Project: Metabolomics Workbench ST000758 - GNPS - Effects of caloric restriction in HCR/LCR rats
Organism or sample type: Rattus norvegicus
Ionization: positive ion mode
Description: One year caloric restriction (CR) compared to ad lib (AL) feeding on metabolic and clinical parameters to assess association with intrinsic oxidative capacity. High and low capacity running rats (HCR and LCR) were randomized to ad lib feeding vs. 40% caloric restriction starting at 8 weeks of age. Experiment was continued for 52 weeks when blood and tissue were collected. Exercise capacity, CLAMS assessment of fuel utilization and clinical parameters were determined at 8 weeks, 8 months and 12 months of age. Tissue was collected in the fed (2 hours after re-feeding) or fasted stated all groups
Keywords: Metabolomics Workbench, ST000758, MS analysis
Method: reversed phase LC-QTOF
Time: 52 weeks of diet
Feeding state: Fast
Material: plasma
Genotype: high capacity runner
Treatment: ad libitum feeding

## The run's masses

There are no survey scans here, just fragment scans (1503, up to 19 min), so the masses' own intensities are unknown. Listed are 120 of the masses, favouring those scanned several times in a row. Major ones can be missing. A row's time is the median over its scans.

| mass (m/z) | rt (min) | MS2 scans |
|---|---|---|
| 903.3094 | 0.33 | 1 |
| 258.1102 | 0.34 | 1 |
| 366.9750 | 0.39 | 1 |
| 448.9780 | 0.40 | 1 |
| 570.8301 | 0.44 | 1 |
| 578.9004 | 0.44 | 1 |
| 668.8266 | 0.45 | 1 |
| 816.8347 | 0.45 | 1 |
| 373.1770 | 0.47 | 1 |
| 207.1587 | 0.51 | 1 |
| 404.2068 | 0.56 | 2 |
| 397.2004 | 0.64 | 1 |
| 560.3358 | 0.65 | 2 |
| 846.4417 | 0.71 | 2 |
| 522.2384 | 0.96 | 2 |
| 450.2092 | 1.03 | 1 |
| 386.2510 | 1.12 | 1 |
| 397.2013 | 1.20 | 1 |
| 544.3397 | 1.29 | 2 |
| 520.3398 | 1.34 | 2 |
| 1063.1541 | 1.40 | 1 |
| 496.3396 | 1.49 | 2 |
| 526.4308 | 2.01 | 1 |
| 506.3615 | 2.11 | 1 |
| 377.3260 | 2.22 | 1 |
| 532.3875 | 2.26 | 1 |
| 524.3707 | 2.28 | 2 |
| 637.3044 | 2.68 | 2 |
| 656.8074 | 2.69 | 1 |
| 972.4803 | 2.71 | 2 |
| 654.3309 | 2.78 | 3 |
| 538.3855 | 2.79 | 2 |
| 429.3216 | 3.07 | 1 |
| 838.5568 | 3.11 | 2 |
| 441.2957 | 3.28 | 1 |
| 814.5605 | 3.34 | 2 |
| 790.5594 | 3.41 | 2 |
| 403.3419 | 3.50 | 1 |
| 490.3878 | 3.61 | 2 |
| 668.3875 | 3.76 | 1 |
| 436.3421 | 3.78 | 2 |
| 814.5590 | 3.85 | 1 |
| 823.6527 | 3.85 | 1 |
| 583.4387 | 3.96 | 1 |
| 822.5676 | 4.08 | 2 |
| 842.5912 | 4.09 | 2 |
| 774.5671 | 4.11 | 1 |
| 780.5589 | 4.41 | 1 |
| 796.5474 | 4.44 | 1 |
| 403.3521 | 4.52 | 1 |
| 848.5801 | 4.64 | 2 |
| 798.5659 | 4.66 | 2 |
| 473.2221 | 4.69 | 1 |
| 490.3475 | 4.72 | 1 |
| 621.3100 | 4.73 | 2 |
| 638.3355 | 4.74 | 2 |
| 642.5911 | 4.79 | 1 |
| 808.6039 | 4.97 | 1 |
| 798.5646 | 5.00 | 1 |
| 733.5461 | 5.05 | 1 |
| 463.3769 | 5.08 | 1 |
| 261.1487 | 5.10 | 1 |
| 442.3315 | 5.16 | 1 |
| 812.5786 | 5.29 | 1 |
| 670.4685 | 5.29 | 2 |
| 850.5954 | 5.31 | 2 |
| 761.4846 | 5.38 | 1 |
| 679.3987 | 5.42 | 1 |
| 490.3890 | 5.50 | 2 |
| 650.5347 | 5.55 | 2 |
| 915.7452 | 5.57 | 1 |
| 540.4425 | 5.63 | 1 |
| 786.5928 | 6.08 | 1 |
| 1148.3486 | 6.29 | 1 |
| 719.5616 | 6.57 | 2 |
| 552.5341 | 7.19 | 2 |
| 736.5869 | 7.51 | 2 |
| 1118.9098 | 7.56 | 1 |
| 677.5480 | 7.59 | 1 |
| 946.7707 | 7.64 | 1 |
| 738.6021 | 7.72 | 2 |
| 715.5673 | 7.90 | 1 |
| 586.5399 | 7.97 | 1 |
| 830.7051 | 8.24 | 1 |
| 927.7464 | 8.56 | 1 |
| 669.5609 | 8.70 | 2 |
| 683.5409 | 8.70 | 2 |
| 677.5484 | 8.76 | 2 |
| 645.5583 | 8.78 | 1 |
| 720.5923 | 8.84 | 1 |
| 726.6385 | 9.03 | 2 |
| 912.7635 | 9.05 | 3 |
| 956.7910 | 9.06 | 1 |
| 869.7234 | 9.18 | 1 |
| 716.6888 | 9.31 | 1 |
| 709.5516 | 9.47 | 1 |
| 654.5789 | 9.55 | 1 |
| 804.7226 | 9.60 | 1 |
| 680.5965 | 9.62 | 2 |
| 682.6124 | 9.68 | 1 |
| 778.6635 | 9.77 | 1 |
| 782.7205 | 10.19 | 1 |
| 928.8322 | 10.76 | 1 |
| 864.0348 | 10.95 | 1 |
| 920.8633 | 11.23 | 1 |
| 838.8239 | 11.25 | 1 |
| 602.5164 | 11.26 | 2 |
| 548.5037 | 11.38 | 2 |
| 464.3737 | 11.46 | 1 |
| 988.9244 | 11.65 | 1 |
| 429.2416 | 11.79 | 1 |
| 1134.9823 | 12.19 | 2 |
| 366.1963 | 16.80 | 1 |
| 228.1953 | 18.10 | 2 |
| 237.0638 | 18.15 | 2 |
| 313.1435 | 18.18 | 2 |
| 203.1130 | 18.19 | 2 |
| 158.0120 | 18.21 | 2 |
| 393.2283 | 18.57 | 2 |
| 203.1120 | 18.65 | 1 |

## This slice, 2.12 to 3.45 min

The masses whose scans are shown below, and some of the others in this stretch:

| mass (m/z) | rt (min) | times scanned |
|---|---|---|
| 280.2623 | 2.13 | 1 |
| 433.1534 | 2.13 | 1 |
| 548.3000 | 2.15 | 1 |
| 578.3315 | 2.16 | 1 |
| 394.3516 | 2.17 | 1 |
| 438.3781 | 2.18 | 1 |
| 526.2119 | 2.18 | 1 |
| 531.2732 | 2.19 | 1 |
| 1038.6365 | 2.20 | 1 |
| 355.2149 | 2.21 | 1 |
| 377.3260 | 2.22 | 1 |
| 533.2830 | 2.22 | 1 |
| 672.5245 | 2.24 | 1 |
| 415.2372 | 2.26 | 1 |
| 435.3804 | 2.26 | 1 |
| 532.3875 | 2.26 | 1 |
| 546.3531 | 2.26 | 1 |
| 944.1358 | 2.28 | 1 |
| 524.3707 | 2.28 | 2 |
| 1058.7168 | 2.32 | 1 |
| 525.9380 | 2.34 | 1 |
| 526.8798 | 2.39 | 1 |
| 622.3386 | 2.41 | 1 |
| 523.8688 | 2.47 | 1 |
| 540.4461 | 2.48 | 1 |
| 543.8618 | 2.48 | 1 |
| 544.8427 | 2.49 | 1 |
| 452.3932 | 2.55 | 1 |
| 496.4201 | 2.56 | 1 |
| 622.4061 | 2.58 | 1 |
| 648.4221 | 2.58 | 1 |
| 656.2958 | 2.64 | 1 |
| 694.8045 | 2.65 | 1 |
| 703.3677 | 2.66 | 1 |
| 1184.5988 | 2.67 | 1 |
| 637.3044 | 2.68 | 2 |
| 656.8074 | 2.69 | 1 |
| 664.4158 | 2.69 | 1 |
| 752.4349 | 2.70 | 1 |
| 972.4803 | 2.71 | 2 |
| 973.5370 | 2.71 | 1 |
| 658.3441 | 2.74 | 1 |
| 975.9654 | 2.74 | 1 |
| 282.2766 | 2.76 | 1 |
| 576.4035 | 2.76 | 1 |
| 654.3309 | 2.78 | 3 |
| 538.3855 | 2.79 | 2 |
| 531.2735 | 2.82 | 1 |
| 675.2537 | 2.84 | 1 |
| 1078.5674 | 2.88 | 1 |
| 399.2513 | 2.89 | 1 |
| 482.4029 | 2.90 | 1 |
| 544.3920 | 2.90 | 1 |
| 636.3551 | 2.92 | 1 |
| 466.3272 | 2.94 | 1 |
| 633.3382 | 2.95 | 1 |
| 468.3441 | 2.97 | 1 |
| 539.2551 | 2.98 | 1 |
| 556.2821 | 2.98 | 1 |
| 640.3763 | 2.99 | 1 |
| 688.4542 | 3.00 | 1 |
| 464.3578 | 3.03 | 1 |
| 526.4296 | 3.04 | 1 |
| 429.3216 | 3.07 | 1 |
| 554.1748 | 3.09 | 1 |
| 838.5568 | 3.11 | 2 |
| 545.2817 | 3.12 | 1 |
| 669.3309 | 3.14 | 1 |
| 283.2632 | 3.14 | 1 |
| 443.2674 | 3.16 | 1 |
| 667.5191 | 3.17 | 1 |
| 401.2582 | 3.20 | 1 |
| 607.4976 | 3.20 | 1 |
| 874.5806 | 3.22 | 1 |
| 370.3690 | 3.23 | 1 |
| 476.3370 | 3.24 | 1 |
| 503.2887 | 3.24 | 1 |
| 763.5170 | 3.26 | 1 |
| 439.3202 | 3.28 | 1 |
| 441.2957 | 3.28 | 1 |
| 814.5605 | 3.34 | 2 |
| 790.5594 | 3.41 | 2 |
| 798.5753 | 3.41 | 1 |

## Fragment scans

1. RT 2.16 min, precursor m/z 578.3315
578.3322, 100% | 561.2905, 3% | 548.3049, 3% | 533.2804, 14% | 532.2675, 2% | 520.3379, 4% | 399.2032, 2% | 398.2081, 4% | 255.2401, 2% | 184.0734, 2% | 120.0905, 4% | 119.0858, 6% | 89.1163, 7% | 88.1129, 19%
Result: By mass alone: 119.0858 C9H11+, 88.1129 C5H14N+. No formula scored well. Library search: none.

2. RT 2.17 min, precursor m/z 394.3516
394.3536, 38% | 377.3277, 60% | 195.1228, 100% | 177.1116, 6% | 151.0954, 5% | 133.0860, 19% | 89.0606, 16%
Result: Ion C21H48NO5+, likely [M+NH4]+ of C21H44O5; structure open. Confidence 0.95. Likely class: Organooxygen compounds.
Possible structures for C21H44O5 [M+NH4]+ (probability): 0.26 2-[2-[2-(2-tridecoxyethoxy)ethoxy]ethoxy]ethanol, CCCCCCCCCCCCCOCCOCCOCCOCCO | 0.03 2-[2-[2-[2-(11-methyldodecoxy)ethoxy]ethoxy]ethoxy]ethanol, CC(C)CCCCCCCCCCOCCOCCOCCOCCO | 0.71 something else
Assigned peaks: 394.3536 C21H48NO5+ (precursor) | 377.3277 C21H45O5+ (NH3 lost) | 195.1228 C8H19O5+

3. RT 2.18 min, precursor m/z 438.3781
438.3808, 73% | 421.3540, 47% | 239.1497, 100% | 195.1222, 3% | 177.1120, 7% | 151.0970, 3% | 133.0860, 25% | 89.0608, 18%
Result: Ion C23H52NO6+, likely [M+NH4]+ of C23H48O6; structure open. Confidence 0.98.
Possible structures for C23H48O6 [M+NH4]+ (probability): 0.20 2-[2-[2-[2-(2-tridecoxyethoxy)ethoxy]ethoxy]ethoxy]ethanol, CCCCCCCCCCCCCOCCOCCOCCOCCOCCO | 0.08 CCCCCCCCCCCC(C)OCCOCCOCCOCCOCCO (in silico) | 0.03 CC(C)CC(C)CCCC(C)CCOCCOCCOCCOCCOCCO | 0.69 something else
Assigned peaks: 438.3808 C23H52NO6+ (precursor) | 421.3540 C23H49O6+ (NH3 lost) | 239.1497 C10H23O6+

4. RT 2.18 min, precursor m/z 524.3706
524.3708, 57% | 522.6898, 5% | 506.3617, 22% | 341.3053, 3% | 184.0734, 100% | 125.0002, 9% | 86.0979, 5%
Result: Lipid LPC 18:0 (C26H54NO7P, [M+H]+), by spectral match.
Assigned peaks: 524.3708 C26H55NO7P+ (precursor) | 506.3617 C26H53NO6P+ (H2O lost) | 341.3053 C21H41O3+ | 184.0734 C5H15NO4P+ | 125.0002 C2H6O4P+

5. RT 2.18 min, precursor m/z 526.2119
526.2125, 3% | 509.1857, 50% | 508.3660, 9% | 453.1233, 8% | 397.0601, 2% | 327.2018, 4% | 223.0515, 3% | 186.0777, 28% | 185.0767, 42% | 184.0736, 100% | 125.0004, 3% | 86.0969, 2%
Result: Precursor loses NH3 to 509.1857. No formula scored well. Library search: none.

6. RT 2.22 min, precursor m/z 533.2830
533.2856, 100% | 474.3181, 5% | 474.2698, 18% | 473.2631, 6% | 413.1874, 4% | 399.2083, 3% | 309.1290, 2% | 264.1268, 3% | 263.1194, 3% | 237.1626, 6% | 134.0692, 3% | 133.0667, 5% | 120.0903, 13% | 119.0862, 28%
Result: Precursor loses C2H4O2 to 473.2631. By mass alone: 119.0862 C9H11+. No formula scored well. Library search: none.

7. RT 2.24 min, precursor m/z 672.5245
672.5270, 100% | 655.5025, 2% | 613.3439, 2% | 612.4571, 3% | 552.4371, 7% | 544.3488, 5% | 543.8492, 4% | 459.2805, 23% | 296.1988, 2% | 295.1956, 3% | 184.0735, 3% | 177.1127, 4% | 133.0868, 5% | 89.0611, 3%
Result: Ion C34H74NO11+, likely [M+NH4]+ of C34H70O11; structure open. Confidence 0.83. Likely class: Organooxygen compounds.
Possible structures for C34H70O11 [M+NH4]+ (probability): 0.35 CCCCCCCCCCCCCCOCCOCCOCCOCCOCCOCCOCCOCCOCCOCCO | 0.05 CCCCCCCCCCCCC(C)OCCOCCOCCOCCOCCOCCOCCOCCOCCOCCO (in silico) | 0.60 something else
Assigned peaks: 672.5270 C34H74NO11+ (precursor) | 655.5025 C34H71O11+ (NH3 lost) | 552.4371 C33H60O6+• | 459.2805 C20H43O11+ | 296.1988 C17H28O4+• | 295.1956 C20H25NO+• | 177.1127 C8H17O4+ | 133.0868 C6H13O3+

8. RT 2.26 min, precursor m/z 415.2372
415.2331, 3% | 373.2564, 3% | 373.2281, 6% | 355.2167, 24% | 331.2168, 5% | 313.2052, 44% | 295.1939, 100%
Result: Precursor loses C2H4O2 to 355.2167. Candidate ion formulas, none certain: C27H31N2O2+, score 0.57; C18H41O6P2+, score 0.26. If right, neutral C27H30N2O2, [M+H]+. If C27H31N2O2+: peaks explained: 373.2281 C25H29N2O+, 355.2167 C25H27N2+, 331.2168 C23H27N2+. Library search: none.

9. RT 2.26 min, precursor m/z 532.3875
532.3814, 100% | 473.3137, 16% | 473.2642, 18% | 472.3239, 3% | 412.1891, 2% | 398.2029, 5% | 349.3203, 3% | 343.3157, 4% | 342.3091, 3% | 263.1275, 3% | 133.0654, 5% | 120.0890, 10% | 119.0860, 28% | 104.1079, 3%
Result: Precursor loses C3H9N to 473.3137. By mass alone: 119.0860 C9H11+, 104.1079 C5H14NO+. No formula scored well. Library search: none.

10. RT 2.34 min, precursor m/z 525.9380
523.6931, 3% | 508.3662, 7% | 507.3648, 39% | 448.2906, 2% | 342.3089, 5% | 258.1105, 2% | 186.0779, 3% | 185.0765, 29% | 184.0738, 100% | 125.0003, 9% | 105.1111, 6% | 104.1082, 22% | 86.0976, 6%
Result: By mass alone: 104.1082 C5H14NO+, 86.0976 C5H12N+. No formula scored well. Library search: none.

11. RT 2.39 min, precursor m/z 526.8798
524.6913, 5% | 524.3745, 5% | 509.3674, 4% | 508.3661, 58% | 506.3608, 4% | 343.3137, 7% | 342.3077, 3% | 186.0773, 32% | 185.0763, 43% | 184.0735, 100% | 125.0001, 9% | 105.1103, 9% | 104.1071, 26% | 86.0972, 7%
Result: By mass alone: 104.1071 C5H14NO+, 86.0972 C5H12N+. No formula scored well. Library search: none.

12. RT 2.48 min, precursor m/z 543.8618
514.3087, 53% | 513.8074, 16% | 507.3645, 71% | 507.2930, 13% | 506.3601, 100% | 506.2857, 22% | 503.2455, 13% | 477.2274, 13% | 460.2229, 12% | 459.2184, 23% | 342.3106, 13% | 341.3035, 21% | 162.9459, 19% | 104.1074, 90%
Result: By mass alone: 104.1074 C5H14NO+. No formula scored well. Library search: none.

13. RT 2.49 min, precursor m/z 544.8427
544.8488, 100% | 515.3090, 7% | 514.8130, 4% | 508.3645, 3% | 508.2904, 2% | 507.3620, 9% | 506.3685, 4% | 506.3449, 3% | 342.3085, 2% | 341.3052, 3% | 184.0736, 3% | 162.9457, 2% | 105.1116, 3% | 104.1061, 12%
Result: By mass alone: 104.1061 C5H14NO+. No formula scored well. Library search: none.

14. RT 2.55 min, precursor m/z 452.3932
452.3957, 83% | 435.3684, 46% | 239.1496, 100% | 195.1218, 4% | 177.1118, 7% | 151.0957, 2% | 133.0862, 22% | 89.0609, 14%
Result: Ion C24H54NO6+, likely [M+NH4]+ of C24H50O6; structure open. Confidence 0.98. Likely class: Organooxygen compounds.
Possible structures for C24H50O6 [M+NH4]+ (probability): 0.43 CCCCCCCCCCCCCCOCCOCCOCCOCCOCCO | 0.05 CCCCCCCCCCCCC(C)OCCOCCOCCOCCOCCO (in silico) | 0.52 something else
Assigned peaks: 452.3957 C24H54NO6+ (precursor) | 435.3684 C24H51O6+ (NH3 lost) | 239.1496 C10H23O6+

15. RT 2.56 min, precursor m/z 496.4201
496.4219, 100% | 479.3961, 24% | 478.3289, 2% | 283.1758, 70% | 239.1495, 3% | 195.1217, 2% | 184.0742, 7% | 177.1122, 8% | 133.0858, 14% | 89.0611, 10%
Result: Ion C26H58NO7+, likely [M+NH4]+ of C26H54O7; structure open. Confidence 0.99.
Assigned peaks: 496.4219 C26H58NO7+ (precursor) | 479.3961 C26H55O7+ (NH3 lost) | 283.1758 C12H27O7+

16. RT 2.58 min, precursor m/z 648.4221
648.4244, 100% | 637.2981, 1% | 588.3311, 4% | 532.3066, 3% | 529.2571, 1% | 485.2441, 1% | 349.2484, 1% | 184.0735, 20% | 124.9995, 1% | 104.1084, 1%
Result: By mass alone: 104.1084 C5H14NO+. Candidate ion formulas, none certain: C33H63NO9P+, score 0.19. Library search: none.

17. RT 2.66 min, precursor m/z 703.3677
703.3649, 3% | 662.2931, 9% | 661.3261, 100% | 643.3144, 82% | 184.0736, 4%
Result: Precursor loses C3H6 to 661.3261. Candidate ion formulas, none certain: C38H55O12+, score 0.19. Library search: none.

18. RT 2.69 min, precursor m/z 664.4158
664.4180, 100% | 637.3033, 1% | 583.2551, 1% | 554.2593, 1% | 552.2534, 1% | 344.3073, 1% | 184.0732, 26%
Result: Candidate ion formulas, none certain: C33H63NO10P+, score 0.11. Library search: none.

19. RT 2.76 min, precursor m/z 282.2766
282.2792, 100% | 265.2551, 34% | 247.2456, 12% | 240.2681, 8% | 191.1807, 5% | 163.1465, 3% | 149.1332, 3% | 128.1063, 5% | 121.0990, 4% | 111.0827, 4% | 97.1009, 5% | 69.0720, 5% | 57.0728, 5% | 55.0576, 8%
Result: Ion C18H36NO+, likely [M+H]+ of C18H35NO; structure open. A better scan would help confirm this. Confidence 0.79.
Assigned peaks: 282.2792 C18H36NO+ (precursor) | 265.2551 C18H33O+ (NH3 lost) | 240.2681 C16H34N+ (C2H2O lost) | 149.1332 C11H17+ | 128.1063 C7H14NO+ | 97.1009 C7H13+

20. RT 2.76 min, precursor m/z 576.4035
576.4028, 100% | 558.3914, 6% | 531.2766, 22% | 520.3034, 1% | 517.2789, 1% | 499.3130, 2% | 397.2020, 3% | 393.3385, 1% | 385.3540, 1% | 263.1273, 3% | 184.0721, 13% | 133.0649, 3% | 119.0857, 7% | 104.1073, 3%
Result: lysophosphatidylcholine; LPC 22:2; C30H58NO7P; [M+H]+.
Assigned peaks: 576.4028 C30H59NO7P+ (precursor) | 558.3914 C30H57NO6P+ (H2O lost) | 393.3385 C25H45O3+ | 263.1273 C15H19O4+ | 133.0649 C9H9O+ | 119.0857 C9H11+ | 104.1073 C5H14NO+

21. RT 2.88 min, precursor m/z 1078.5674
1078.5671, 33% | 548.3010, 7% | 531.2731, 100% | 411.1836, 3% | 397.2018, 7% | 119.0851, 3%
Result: Tentative composition C66H80NO12+. This ion alone may not settle the call. Much of the strong signal is not assigned to this ion.

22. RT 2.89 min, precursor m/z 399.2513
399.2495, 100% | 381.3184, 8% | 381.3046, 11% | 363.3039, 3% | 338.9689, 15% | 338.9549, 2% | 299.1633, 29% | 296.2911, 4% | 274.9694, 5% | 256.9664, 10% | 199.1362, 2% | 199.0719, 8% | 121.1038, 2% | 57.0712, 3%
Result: Ion C18H40O7P+, likely [M+H]+ of C18H39O7P; structure open.

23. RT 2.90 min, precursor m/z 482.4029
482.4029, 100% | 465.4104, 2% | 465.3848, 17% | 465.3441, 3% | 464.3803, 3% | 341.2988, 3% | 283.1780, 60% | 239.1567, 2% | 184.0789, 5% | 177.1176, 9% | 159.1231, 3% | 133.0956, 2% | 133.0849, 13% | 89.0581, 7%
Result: Tentative composition C25H56NO7+. A better scan would help confirm this.

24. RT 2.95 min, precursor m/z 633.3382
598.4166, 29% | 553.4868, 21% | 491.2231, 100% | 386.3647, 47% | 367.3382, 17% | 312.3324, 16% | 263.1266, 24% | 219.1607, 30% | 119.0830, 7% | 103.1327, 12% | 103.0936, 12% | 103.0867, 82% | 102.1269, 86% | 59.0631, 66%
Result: By mass alone: 103.0867 C4H11N2O+, 102.1269 C6H16N+. No formula scored well. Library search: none.

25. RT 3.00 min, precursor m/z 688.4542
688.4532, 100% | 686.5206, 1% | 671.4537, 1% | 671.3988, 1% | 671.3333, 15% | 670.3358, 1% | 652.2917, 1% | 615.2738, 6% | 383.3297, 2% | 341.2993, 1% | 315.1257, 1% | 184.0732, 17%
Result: Tentative composition C36H67NO9P+. A better scan would help confirm this.

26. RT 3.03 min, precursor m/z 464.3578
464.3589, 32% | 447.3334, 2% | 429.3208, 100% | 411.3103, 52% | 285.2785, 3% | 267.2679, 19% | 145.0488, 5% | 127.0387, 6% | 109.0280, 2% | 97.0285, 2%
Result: Ion C24H50NO7+, likely [M+NH4]+ of C24H46O7; structure open. Confidence 0.99.
Possible structures for C24H46O7 [M+NH4]+ (probability): 0.21 CCCCCCCCCCCCCCCCCC(=O)OCC1OC(O)C(O)C(O)C1O | 0.05 CCCCCCCCCCCCCCCCCC(=O)OC1C(O)OC(CO)C(O)C1O | 0.04 CCCCCCCCCCCCCCCCCC(=O)OC1C(O)C(O)OC(CO)C1O | 0.04 CCCCCCCCCCCCCCCCCC(=O)OC1C(O)C(O)C(O)C(O)C1O | 0.03 CCCCCCCCCCCCCCCCCC(=O)OCC(O)C(O)C(O)C(O)C=O | 0.63 something else
Assigned peaks: 464.3589 C24H50NO7+ (precursor) | 429.3208 C24H45O6+ (H2O + NH3 lost) | 411.3103 C24H43O5+ (2 H2O + NH3 lost) | 267.2679 C18H35O+ | 145.0488 C6H9O4+ | 127.0387 C6H7O3+

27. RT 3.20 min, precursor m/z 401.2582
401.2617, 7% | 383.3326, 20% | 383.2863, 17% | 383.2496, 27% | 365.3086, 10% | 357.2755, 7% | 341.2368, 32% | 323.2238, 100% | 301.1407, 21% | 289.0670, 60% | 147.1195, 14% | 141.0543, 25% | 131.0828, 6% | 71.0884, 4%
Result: Precursor loses H2O to 383.2496, C2H4O2 to 341.2368. No formula scored well. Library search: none.

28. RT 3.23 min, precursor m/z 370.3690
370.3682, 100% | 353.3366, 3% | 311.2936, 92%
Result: Composition C23H48NO2+; not identified further. Confidence 1.00.
Assigned peaks: 370.3682 C23H48NO2+ (precursor) | 311.2936 C20H39O2+ (C3H9N lost)

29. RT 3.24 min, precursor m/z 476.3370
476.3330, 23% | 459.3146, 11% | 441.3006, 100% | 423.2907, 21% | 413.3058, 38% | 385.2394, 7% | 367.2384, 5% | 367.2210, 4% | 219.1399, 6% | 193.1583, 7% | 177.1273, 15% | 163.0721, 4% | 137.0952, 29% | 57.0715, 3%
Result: Ion C28H46NO5+, likely [M+NH4]+ of C28H42O5; structure open. Confidence 0.82.
Assigned peaks: 476.3330 C28H46NO5+ (precursor) | 459.3146 C28H43O5+ (NH3 lost) | 441.3006 C28H41O4+ (H2O + NH3 lost) | 423.2907 C28H39O3+ (2 H2O + NH3 lost) | 413.3058 C27H41O3+ (CH5NO2 lost) | 219.1399 C14H19O2+ | 193.1583 C13H21O+ | 177.1273 C12H17O+

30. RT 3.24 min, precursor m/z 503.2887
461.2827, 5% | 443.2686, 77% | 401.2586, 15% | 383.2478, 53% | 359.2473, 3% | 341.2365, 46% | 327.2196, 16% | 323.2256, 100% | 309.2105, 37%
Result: Precursor loses C2H4O2 to 443.2686, C6H10O5 to 341.2365, C6H12O6 to 323.2256. No formula scored well. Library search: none.

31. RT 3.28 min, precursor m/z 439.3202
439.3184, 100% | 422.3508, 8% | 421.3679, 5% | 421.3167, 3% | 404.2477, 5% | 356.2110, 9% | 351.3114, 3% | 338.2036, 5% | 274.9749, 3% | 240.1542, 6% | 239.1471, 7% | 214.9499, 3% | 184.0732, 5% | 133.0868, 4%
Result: By mass alone: 133.0868 C6H13O3+. No formula scored well. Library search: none.

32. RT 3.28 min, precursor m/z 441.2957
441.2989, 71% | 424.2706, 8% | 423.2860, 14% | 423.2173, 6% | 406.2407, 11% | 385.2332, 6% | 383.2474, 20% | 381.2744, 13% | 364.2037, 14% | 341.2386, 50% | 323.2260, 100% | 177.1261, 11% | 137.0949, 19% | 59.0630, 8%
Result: Precursor loses H2O to 423.2860, C2H4O2 to 381.2744. No formula scored well. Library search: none.

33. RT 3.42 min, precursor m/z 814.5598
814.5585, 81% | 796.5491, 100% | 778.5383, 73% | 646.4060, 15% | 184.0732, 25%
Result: Tentative composition C44H81NO10P+. Confidence 0.83. Likely class: Glycerophospholipids.
Assigned peaks: 814.5585 C44H81NO10P+ (precursor) | 796.5491 C44H79NO9P+ (H2O lost) | 778.5383 C44H77NO8P+ (2 H2O lost) | 646.4060 C33H61NO9P+ | 184.0732 C5H15NO4P+

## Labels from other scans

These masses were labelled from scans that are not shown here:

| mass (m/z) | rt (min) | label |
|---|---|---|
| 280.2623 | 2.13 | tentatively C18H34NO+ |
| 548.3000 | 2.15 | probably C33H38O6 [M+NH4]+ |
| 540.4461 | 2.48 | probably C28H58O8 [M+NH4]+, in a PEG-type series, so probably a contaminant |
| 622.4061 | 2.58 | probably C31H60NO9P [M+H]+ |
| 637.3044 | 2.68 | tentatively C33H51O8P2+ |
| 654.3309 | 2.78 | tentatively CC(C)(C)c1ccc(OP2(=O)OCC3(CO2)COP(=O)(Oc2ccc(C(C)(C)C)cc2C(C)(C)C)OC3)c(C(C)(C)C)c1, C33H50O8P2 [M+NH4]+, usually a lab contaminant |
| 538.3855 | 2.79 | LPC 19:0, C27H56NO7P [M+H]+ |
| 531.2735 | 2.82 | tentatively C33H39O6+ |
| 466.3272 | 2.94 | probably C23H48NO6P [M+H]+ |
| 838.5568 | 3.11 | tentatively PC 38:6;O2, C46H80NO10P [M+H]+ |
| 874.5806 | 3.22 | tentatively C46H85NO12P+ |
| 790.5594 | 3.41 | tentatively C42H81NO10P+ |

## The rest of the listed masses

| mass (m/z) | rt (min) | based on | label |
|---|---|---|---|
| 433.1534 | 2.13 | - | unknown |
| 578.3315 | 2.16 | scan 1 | unknown |
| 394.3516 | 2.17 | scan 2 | probably C21H44O5 [M+NH4]+, in a PEG-type series, so probably a contaminant |
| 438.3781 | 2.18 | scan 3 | probably C23H48O6 [M+NH4]+, in a PEG-type series, so probably a contaminant |
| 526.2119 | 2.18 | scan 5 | unknown |
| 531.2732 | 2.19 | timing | probably [M+H]+ of the molecule that gives 548.3000 (C33H38O6) |
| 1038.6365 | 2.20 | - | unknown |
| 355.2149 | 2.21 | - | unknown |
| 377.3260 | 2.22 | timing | probably [M+H]+ of the molecule that gives 394.3516 (C21H44O5), in a PEG-type series, so probably a contaminant |
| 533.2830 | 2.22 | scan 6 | unknown |
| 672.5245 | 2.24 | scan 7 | probably C34H70O11 [M+NH4]+ |
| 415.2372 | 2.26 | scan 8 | unknown |
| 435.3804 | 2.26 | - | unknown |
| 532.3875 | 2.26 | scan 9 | unknown |
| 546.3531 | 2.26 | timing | probably [M+Na]+ of the molecule that gives 524.3707 (putatively LPC 18:0) |
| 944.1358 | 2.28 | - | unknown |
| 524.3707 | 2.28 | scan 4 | putatively LPC 18:0, C26H54NO7P [M+H]+ |
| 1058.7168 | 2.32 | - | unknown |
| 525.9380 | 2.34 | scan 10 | unknown |
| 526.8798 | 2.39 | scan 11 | unknown |
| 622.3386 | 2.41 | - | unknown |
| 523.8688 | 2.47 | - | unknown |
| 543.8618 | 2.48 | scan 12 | unknown |
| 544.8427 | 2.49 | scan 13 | unknown |
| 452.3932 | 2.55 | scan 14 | probably C24H50O6 [M+NH4]+, in a PEG-type series, so probably a contaminant |
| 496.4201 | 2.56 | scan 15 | probably C26H54O7 [M+NH4]+, in a PEG-type series, so probably a contaminant |
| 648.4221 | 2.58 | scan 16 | unknown |
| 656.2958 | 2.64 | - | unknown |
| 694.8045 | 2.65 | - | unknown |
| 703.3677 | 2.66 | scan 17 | unknown |
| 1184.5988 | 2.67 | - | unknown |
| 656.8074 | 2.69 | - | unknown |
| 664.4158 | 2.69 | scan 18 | unknown |
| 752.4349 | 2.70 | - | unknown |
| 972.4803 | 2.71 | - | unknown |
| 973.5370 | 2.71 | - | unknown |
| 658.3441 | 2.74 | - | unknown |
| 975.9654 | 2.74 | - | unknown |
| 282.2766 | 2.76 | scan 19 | probably C18H35NO [M+H]+ |
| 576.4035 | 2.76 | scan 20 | LPC 22:2, C30H58NO7P [M+H]+ |
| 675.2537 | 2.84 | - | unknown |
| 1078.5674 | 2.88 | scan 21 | tentatively C66H80NO12+ (the spectrum may be mixed) |
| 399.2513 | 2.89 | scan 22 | probably C18H39O7P [M+H]+ |
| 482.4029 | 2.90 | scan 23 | tentatively C25H56NO7+ |
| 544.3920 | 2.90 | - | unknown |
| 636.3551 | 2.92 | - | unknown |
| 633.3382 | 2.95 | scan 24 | unknown |
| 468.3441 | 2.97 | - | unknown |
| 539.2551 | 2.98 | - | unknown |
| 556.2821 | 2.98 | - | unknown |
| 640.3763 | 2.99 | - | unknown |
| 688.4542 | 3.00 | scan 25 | tentatively C36H67NO9P+ |
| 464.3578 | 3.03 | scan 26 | probably C24H46O7 [M+NH4]+ |
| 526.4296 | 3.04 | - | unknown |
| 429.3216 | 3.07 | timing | probably [M+H-H2O]+ of the molecule that gives 464.3578 (C24H46O7) |
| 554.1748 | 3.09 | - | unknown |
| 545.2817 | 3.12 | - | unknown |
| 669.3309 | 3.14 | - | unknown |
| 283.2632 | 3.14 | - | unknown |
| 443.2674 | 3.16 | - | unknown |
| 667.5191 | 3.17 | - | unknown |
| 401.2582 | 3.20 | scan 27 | unknown |
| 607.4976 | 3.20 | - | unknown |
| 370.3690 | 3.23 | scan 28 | C23H48NO2+ |
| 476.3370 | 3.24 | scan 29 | probably C28H42O5 [M+NH4]+ |
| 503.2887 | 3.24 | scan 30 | unknown |
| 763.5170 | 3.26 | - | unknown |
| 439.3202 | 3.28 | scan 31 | unknown |
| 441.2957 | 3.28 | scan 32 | unknown |
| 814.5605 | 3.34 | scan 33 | tentatively C44H81NO10P+ |
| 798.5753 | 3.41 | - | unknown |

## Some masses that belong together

- At 2.15 min, 2 masses probably come from one molecule, C33H38O6: 548.3000 [M+NH4]+ and 531.2732 [M+H]+.
- At 2.17 min, 2 masses probably come from one molecule, C21H44O5, in a PEG-type series, so probably a contaminant: 394.3516 [M+NH4]+ and 377.3260 [M+H]+.
- At 2.28 min, 2 masses probably come from one molecule, putatively LPC 18:0 (C26H54NO7P): 524.3707 [M+H]+ and 546.3531 [M+Na]+.
- At 3.03 min, 2 masses probably come from one molecule, C24H46O7: 464.3578 [M+NH4]+ and 429.3216 [M+H-H2O]+.